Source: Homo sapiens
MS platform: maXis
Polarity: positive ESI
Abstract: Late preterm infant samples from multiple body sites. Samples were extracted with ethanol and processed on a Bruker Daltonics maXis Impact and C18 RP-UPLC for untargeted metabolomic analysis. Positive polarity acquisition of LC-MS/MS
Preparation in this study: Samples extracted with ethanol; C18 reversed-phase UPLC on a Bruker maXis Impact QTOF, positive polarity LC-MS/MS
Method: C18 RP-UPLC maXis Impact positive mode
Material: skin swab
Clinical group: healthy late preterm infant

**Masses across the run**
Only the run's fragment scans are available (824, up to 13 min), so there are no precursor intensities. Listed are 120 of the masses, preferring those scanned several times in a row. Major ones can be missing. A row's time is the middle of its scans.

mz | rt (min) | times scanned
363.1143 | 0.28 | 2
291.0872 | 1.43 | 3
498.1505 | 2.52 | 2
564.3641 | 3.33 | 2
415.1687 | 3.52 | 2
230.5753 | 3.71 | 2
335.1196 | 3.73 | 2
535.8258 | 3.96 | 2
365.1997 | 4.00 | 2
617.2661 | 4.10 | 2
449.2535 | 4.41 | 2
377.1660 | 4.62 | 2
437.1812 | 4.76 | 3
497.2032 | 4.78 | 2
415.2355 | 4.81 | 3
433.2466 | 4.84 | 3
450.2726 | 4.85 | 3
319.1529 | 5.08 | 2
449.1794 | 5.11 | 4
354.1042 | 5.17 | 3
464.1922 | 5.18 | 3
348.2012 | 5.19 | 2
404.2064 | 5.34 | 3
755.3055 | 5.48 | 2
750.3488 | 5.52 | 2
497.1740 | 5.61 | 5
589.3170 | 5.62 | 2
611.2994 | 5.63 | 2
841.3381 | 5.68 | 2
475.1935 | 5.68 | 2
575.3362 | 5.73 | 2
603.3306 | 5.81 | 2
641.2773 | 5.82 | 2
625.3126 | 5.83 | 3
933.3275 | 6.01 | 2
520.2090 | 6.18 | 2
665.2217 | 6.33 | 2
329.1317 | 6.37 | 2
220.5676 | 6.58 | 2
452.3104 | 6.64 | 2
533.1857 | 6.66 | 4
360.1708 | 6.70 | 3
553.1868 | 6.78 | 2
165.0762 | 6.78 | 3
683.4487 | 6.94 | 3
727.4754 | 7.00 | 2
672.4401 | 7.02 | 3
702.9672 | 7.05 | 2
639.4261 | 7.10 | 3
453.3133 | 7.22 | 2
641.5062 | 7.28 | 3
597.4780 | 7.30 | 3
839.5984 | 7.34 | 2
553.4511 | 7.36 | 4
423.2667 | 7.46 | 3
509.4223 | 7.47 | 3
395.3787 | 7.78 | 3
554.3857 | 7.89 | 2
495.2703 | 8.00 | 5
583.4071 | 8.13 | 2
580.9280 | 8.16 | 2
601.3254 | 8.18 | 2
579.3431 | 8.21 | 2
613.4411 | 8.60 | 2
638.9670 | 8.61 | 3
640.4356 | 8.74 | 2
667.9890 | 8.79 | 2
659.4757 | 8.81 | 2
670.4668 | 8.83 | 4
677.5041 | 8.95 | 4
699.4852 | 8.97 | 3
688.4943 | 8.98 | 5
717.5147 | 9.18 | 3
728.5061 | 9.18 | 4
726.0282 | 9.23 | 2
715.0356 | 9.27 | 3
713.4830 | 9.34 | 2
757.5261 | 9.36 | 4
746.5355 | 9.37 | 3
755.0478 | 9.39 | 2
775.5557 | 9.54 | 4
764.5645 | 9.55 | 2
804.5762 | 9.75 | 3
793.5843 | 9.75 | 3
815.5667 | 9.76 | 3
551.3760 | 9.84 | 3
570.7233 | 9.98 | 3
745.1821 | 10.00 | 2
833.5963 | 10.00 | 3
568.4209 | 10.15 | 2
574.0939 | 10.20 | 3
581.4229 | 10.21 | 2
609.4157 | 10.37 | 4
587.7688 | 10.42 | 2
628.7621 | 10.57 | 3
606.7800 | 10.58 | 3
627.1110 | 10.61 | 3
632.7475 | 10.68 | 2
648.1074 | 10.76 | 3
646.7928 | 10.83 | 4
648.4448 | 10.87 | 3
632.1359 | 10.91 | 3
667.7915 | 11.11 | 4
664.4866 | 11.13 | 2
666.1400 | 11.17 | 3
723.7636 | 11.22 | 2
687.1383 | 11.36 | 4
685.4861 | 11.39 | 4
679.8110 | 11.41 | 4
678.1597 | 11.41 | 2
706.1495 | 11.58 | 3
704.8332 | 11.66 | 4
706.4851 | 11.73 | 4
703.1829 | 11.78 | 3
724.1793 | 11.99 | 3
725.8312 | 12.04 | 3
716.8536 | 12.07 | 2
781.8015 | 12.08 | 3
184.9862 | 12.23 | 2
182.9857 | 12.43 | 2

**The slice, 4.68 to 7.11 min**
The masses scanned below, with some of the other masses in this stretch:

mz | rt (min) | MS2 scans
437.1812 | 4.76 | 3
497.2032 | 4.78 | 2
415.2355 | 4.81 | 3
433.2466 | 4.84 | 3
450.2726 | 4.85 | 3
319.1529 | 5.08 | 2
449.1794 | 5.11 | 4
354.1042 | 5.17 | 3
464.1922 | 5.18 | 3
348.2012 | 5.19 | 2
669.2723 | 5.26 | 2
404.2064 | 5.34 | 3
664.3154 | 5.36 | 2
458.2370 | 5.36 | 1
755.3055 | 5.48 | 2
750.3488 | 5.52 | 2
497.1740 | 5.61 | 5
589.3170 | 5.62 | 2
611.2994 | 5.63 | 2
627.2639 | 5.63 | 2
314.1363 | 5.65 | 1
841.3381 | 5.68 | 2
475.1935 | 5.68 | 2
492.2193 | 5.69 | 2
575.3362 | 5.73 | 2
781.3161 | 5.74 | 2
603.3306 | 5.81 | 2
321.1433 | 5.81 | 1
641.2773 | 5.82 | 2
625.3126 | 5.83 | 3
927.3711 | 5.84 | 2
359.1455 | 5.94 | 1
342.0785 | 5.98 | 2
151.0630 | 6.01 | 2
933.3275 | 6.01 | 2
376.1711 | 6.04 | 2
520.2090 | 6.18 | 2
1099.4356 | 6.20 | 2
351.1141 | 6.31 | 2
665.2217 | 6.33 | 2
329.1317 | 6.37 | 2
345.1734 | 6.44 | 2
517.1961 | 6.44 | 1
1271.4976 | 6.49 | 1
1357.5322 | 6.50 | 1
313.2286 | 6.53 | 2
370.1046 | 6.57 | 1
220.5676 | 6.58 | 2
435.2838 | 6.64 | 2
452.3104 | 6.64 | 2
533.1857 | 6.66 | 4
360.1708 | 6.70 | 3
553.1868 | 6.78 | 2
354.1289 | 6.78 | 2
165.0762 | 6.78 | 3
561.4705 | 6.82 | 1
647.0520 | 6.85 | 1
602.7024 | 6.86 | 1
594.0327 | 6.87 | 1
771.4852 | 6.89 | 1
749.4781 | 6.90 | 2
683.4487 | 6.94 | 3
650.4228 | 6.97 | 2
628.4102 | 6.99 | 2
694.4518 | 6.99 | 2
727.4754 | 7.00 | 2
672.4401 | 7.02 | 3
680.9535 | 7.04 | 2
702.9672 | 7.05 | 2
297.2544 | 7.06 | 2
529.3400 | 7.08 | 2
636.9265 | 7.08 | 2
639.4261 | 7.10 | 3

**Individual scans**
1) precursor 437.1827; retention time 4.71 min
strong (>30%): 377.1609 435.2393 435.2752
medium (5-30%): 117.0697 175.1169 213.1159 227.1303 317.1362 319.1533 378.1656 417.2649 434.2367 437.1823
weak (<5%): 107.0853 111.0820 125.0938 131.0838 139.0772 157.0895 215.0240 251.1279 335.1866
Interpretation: Ion formula probably C20H30NaO9+. Some main peaks are unassigned, so the spectrum may be mixed.

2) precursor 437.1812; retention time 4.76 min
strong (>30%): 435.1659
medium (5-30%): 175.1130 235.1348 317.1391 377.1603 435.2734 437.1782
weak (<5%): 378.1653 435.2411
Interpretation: C20H30NaO9+; most likely C20H30O9 as [M+Na]+. No structure assigned.

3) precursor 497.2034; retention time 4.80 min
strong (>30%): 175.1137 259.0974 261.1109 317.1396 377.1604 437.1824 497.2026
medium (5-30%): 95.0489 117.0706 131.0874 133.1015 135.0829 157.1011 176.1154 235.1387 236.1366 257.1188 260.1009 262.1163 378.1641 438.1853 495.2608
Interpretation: Ion formula probably C22H34NaO11+. This scan alone may not settle the call. Confidence 0.75.
Assigned peaks:
95.0489 = C6H7O+
117.0706 = C9H9+
131.0874 = C10H11+
133.1015 = C10H13+
157.1011 = C12H13+
175.1137 = C12H15O+
257.1188 = C16H17O3+
317.1396 = C16H22NaO5+
497.2026 = C22H34NaO11+ precursor

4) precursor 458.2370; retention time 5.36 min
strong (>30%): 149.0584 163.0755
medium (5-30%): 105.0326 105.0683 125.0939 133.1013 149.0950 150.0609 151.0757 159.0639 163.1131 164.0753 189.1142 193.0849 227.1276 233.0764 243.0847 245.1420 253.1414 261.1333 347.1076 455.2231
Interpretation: C22H36NO9+; most likely C22H32O9 as [M+NH4]+. No structure assigned. Another ion of the same compound would help confirm this. Confidence 0.83.
Assigned peaks:
105.0326 = C7H5O+
105.0683 = C8H9+
133.1013 = C10H13+
149.0584 = C9H9O2+
149.0950 = C10H13O+
151.0757 = C9H11O2+
159.0639 = C7H11O4+
163.0755 = C10H11O2+
163.1131 = C11H15O+
189.1142 = C9H17O4+
193.0849 = C11H13O3+
227.1276 = C12H19O4+
243.0847 = C11H15O6+
253.1414 = C14H21O4+
261.1333 = C12H21O6+

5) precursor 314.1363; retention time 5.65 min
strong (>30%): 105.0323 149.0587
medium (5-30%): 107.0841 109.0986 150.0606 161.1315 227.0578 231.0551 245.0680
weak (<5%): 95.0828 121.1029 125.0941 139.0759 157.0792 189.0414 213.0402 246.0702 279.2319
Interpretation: Ion formula probably C18H20NO4+. This scan alone may not settle the call. Confidence 0.80.
Assigned peaks:
105.0323 = C7H5O+
107.0841 = C8H11+
149.0587 = C9H9O2+
161.1315 = C12H17+

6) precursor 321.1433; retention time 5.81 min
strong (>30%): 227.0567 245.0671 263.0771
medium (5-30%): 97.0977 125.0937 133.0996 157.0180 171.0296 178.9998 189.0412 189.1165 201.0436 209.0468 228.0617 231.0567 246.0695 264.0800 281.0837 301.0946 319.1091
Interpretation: Tentative formulas, best first: C16H21N2O5+ 0.09.

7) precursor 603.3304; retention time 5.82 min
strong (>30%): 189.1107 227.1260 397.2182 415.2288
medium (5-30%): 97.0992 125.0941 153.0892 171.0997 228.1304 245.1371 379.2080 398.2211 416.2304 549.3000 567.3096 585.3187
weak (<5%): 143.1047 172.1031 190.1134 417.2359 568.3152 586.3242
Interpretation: Ion formula probably C30H51O12+. Another ion of the same compound would help confirm this. Confidence 0.87.
Assigned peaks:
189.1107 = C9H17O4+
227.1260 = C12H19O4+
245.1371 = C12H21O5+
379.2080 = C21H31O6+
397.2182 = C21H33O7+
415.2288 = C21H35O8+

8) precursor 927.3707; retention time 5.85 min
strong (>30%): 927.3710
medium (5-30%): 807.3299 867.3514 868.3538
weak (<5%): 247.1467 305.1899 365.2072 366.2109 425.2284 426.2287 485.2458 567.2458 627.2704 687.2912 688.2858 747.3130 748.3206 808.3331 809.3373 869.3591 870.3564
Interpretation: Mass differences fit C2H4O2 to 867.3514, C6H12O6 to 747.3130.

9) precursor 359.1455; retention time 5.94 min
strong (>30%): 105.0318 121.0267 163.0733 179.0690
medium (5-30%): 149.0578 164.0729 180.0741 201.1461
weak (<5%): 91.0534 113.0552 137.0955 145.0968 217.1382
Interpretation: C20H23O6+; most likely C20H22O6 as [M+H]+. No structure assigned. Confidence 0.82. Class: Benzene and substituted derivatives. This scan alone may not settle the call.
Assigned peaks:
105.0318 = C7H5O+
121.0267 = C7H5O2+
137.0955 = C9H13O+
179.0690 = C10H11O3+

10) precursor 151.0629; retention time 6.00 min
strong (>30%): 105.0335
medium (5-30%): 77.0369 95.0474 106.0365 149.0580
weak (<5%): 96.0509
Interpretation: C6H7N4O+; most likely C6H6N4O as [M+H]+. No structure assigned. This scan alone may not settle the call. Confidence 0.82.

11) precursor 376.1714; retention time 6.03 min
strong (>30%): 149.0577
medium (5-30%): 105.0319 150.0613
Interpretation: Ion formula C20H26NO6+; adduct and structure open. This scan alone may not settle the call. Some main peaks are unassigned, so the spectrum may be mixed.

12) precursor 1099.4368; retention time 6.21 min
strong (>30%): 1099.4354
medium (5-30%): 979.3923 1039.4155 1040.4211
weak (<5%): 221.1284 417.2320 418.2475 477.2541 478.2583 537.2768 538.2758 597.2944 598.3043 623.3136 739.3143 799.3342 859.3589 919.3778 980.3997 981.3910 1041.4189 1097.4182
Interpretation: Mass differences fit C2H4O2 to 1039.4155, C6H12O6 to 919.3778.

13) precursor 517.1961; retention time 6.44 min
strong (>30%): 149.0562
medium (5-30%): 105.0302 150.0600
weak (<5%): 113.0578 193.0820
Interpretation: Tentative formulas, best first: C25H35NaO8P+ 0.10.

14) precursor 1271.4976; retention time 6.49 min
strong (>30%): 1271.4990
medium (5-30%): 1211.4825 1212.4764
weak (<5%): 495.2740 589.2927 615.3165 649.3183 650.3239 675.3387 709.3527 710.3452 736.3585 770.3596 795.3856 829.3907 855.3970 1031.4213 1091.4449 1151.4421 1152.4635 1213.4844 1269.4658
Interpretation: Mass differences fit C2H4O2 to 1211.4825, C6H12O6 to 1091.4449.

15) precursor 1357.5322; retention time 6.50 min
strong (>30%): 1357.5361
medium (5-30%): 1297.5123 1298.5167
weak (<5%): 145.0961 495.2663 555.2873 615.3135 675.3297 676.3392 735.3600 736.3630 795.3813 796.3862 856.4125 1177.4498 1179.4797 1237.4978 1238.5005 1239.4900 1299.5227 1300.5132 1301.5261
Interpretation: Mass differences fit C2H4O2 to 1297.5123. By mass alone: 145.0961 C6H13N2O2+.

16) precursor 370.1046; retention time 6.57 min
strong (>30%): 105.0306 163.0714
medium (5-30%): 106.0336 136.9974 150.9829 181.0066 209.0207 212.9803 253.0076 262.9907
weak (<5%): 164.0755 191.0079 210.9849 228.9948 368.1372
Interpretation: Tentative formulas, best first: C16H18F2N3O3S+ 0.84. Top candidate: [M+H]+ of C16H17F2N3O3S. Under C16H18F2N3O3S+: assigned ions: 253.0076 C10H6FN2O3S+, 163.0714 C6H12FN2S+, 105.0306 C2H5N2O3+.

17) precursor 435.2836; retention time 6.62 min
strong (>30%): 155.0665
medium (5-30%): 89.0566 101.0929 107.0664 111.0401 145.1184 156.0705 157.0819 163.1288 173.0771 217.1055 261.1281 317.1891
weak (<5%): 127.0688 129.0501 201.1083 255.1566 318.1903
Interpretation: Ion formula probably C22H40N2NaO5+. Another ion of the same compound would help confirm this. Confidence 0.84.
Assigned peaks:
173.0771 = C6H14NaO4+
201.1083 = C8H18NaO4+

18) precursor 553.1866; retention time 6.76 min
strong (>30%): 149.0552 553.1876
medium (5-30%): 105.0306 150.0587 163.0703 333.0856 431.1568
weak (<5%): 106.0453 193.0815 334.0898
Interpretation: Tentative formulas, best first: C25H34ClN4O6S+ 0.09.

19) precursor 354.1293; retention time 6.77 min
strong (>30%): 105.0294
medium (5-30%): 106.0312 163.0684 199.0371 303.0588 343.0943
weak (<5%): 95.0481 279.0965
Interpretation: Ion formula probably C18H21NNaO5+. Another ion of the same compound would help confirm this. Confidence 0.57.
Assigned peaks:
105.0294 = C5H6NaO+

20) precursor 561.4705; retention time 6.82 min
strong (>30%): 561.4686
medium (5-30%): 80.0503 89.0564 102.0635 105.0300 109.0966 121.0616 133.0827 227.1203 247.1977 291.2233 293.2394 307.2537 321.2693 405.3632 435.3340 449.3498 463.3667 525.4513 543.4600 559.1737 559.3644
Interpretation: Mass differences fit H2O to 543.4600, 2 H2O to 525.4513. By mass alone: 80.0503 C5H6N+.

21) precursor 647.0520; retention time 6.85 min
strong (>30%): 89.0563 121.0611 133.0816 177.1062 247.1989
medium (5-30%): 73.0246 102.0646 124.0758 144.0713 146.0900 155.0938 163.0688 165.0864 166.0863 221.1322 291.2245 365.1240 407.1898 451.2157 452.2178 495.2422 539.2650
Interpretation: By mass alone: 102.0646 C3H8N3O+.

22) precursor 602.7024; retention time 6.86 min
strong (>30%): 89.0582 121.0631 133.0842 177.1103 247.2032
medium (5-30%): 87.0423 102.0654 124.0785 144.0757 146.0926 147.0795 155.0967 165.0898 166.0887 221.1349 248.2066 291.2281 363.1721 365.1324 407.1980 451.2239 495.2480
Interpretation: By mass alone: 89.0582 C4H9O2+, 87.0423 C4H7O2+. Possible markers: 89.0582 (polyethylene glycol unit).

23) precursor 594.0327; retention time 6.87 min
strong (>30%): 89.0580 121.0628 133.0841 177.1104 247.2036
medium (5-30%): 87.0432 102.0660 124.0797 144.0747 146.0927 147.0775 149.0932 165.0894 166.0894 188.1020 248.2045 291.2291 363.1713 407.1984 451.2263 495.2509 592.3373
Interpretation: By mass alone: 89.0580 C4H9O2+, 87.0432 C4H7O2+. Possible markers: 89.0580 (polyethylene glycol unit).

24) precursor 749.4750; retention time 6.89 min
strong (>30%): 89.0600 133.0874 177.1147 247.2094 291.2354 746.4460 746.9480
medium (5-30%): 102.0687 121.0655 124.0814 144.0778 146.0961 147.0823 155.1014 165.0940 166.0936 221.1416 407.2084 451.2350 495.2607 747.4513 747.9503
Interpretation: By mass alone: 89.0600 C4H9O2+. Possible markers: 89.0600 (polyethylene glycol unit).

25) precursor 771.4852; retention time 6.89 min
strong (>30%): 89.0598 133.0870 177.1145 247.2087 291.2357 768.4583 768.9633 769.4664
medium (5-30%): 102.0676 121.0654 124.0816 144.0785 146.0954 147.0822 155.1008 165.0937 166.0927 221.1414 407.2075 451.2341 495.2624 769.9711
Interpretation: By mass alone: 89.0598 C4H9O2+. Possible markers: 89.0598 (polyethylene glycol unit).

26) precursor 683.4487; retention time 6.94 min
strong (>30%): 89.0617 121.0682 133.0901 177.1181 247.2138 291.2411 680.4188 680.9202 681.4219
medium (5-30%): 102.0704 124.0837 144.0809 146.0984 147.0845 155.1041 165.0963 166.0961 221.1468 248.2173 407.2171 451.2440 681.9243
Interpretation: By mass alone: 89.0617 C4H9O2+. Possible markers: 89.0617 (polyethylene glycol unit).

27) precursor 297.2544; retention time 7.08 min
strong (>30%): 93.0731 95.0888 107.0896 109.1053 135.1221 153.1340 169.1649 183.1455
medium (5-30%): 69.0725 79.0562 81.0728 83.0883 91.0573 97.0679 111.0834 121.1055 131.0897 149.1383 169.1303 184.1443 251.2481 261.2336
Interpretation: Mass differences fit CH2O2 to 251.2481. By mass alone: 79.0562 C6H7+.

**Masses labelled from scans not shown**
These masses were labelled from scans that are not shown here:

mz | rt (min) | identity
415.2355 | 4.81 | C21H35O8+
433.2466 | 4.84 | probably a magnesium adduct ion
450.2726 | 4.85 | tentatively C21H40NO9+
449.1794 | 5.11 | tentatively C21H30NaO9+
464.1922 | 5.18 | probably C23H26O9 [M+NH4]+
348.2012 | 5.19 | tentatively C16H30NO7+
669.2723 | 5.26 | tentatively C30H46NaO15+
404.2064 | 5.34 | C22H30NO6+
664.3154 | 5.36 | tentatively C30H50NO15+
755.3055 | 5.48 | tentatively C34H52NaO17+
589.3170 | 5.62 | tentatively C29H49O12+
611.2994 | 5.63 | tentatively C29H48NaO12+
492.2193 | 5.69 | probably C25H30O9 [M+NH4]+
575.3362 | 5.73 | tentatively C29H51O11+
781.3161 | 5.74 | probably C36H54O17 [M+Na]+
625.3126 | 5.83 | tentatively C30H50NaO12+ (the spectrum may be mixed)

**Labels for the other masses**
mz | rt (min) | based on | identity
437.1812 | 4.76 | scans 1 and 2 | probably C20H30O9 [M+Na]+
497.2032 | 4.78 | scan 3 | tentatively C22H34NaO11+
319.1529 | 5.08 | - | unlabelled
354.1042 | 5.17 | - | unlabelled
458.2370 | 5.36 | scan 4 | probably C22H32O9 [M+NH4]+
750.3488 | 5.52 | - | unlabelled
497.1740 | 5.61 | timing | probably [M+Na]+ of the molecule that gives 492.2193 (C25H30O9)
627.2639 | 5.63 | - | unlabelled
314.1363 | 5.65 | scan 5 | tentatively C18H20NO4+
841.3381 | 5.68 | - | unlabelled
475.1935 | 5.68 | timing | probably [M+H]+ of the molecule that gives 492.2193 (C25H30O9)
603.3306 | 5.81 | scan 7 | tentatively C30H51O12+
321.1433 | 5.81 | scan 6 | unlabelled
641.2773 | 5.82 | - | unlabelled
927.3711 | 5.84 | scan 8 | unlabelled
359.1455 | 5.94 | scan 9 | probably C20H22O6 [M+H]+
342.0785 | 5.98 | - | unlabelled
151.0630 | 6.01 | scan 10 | probably C6H6N4O [M+H]+
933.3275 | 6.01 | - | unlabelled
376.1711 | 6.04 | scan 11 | probably C20H26NO6+ (the spectrum may be mixed)
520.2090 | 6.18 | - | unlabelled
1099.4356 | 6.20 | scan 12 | unlabelled
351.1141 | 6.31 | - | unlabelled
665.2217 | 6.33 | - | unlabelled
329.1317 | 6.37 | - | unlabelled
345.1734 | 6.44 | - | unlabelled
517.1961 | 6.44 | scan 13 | unlabelled
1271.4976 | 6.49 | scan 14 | unlabelled
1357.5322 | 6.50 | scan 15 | unlabelled
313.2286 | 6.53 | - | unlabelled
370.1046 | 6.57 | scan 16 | unlabelled
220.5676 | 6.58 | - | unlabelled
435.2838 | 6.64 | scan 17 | tentatively C22H40N2NaO5+
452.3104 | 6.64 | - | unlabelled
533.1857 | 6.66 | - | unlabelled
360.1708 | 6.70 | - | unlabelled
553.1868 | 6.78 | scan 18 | unlabelled
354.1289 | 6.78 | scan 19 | tentatively C18H21NNaO5+
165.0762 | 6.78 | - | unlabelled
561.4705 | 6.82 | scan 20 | unlabelled
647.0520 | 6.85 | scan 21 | unlabelled
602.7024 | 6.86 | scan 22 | unlabelled
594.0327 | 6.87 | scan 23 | unlabelled
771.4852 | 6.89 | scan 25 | unlabelled
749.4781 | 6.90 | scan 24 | unlabelled
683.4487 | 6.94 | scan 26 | unlabelled
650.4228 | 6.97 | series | likely an ethoxylated polymer, in a series with steps of C2H4O
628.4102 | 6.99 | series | likely an ethoxylated polymer, in a series with steps of C2H4O
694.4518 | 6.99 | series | likely an ethoxylated polymer, in a series with steps of C2H4O
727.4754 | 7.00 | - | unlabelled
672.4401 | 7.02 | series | likely an ethoxylated polymer, in a series with steps of C2H4O
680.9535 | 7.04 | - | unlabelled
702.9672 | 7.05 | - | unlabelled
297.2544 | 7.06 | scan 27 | unlabelled
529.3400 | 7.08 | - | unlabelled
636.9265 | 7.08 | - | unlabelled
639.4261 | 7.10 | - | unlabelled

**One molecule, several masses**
- At 5.69 min, 3 masses probably come from one molecule, C25H30O9: 492.2193 [M+NH4]+, 475.1935 [M+H]+ and 497.1740 [M+Na]+.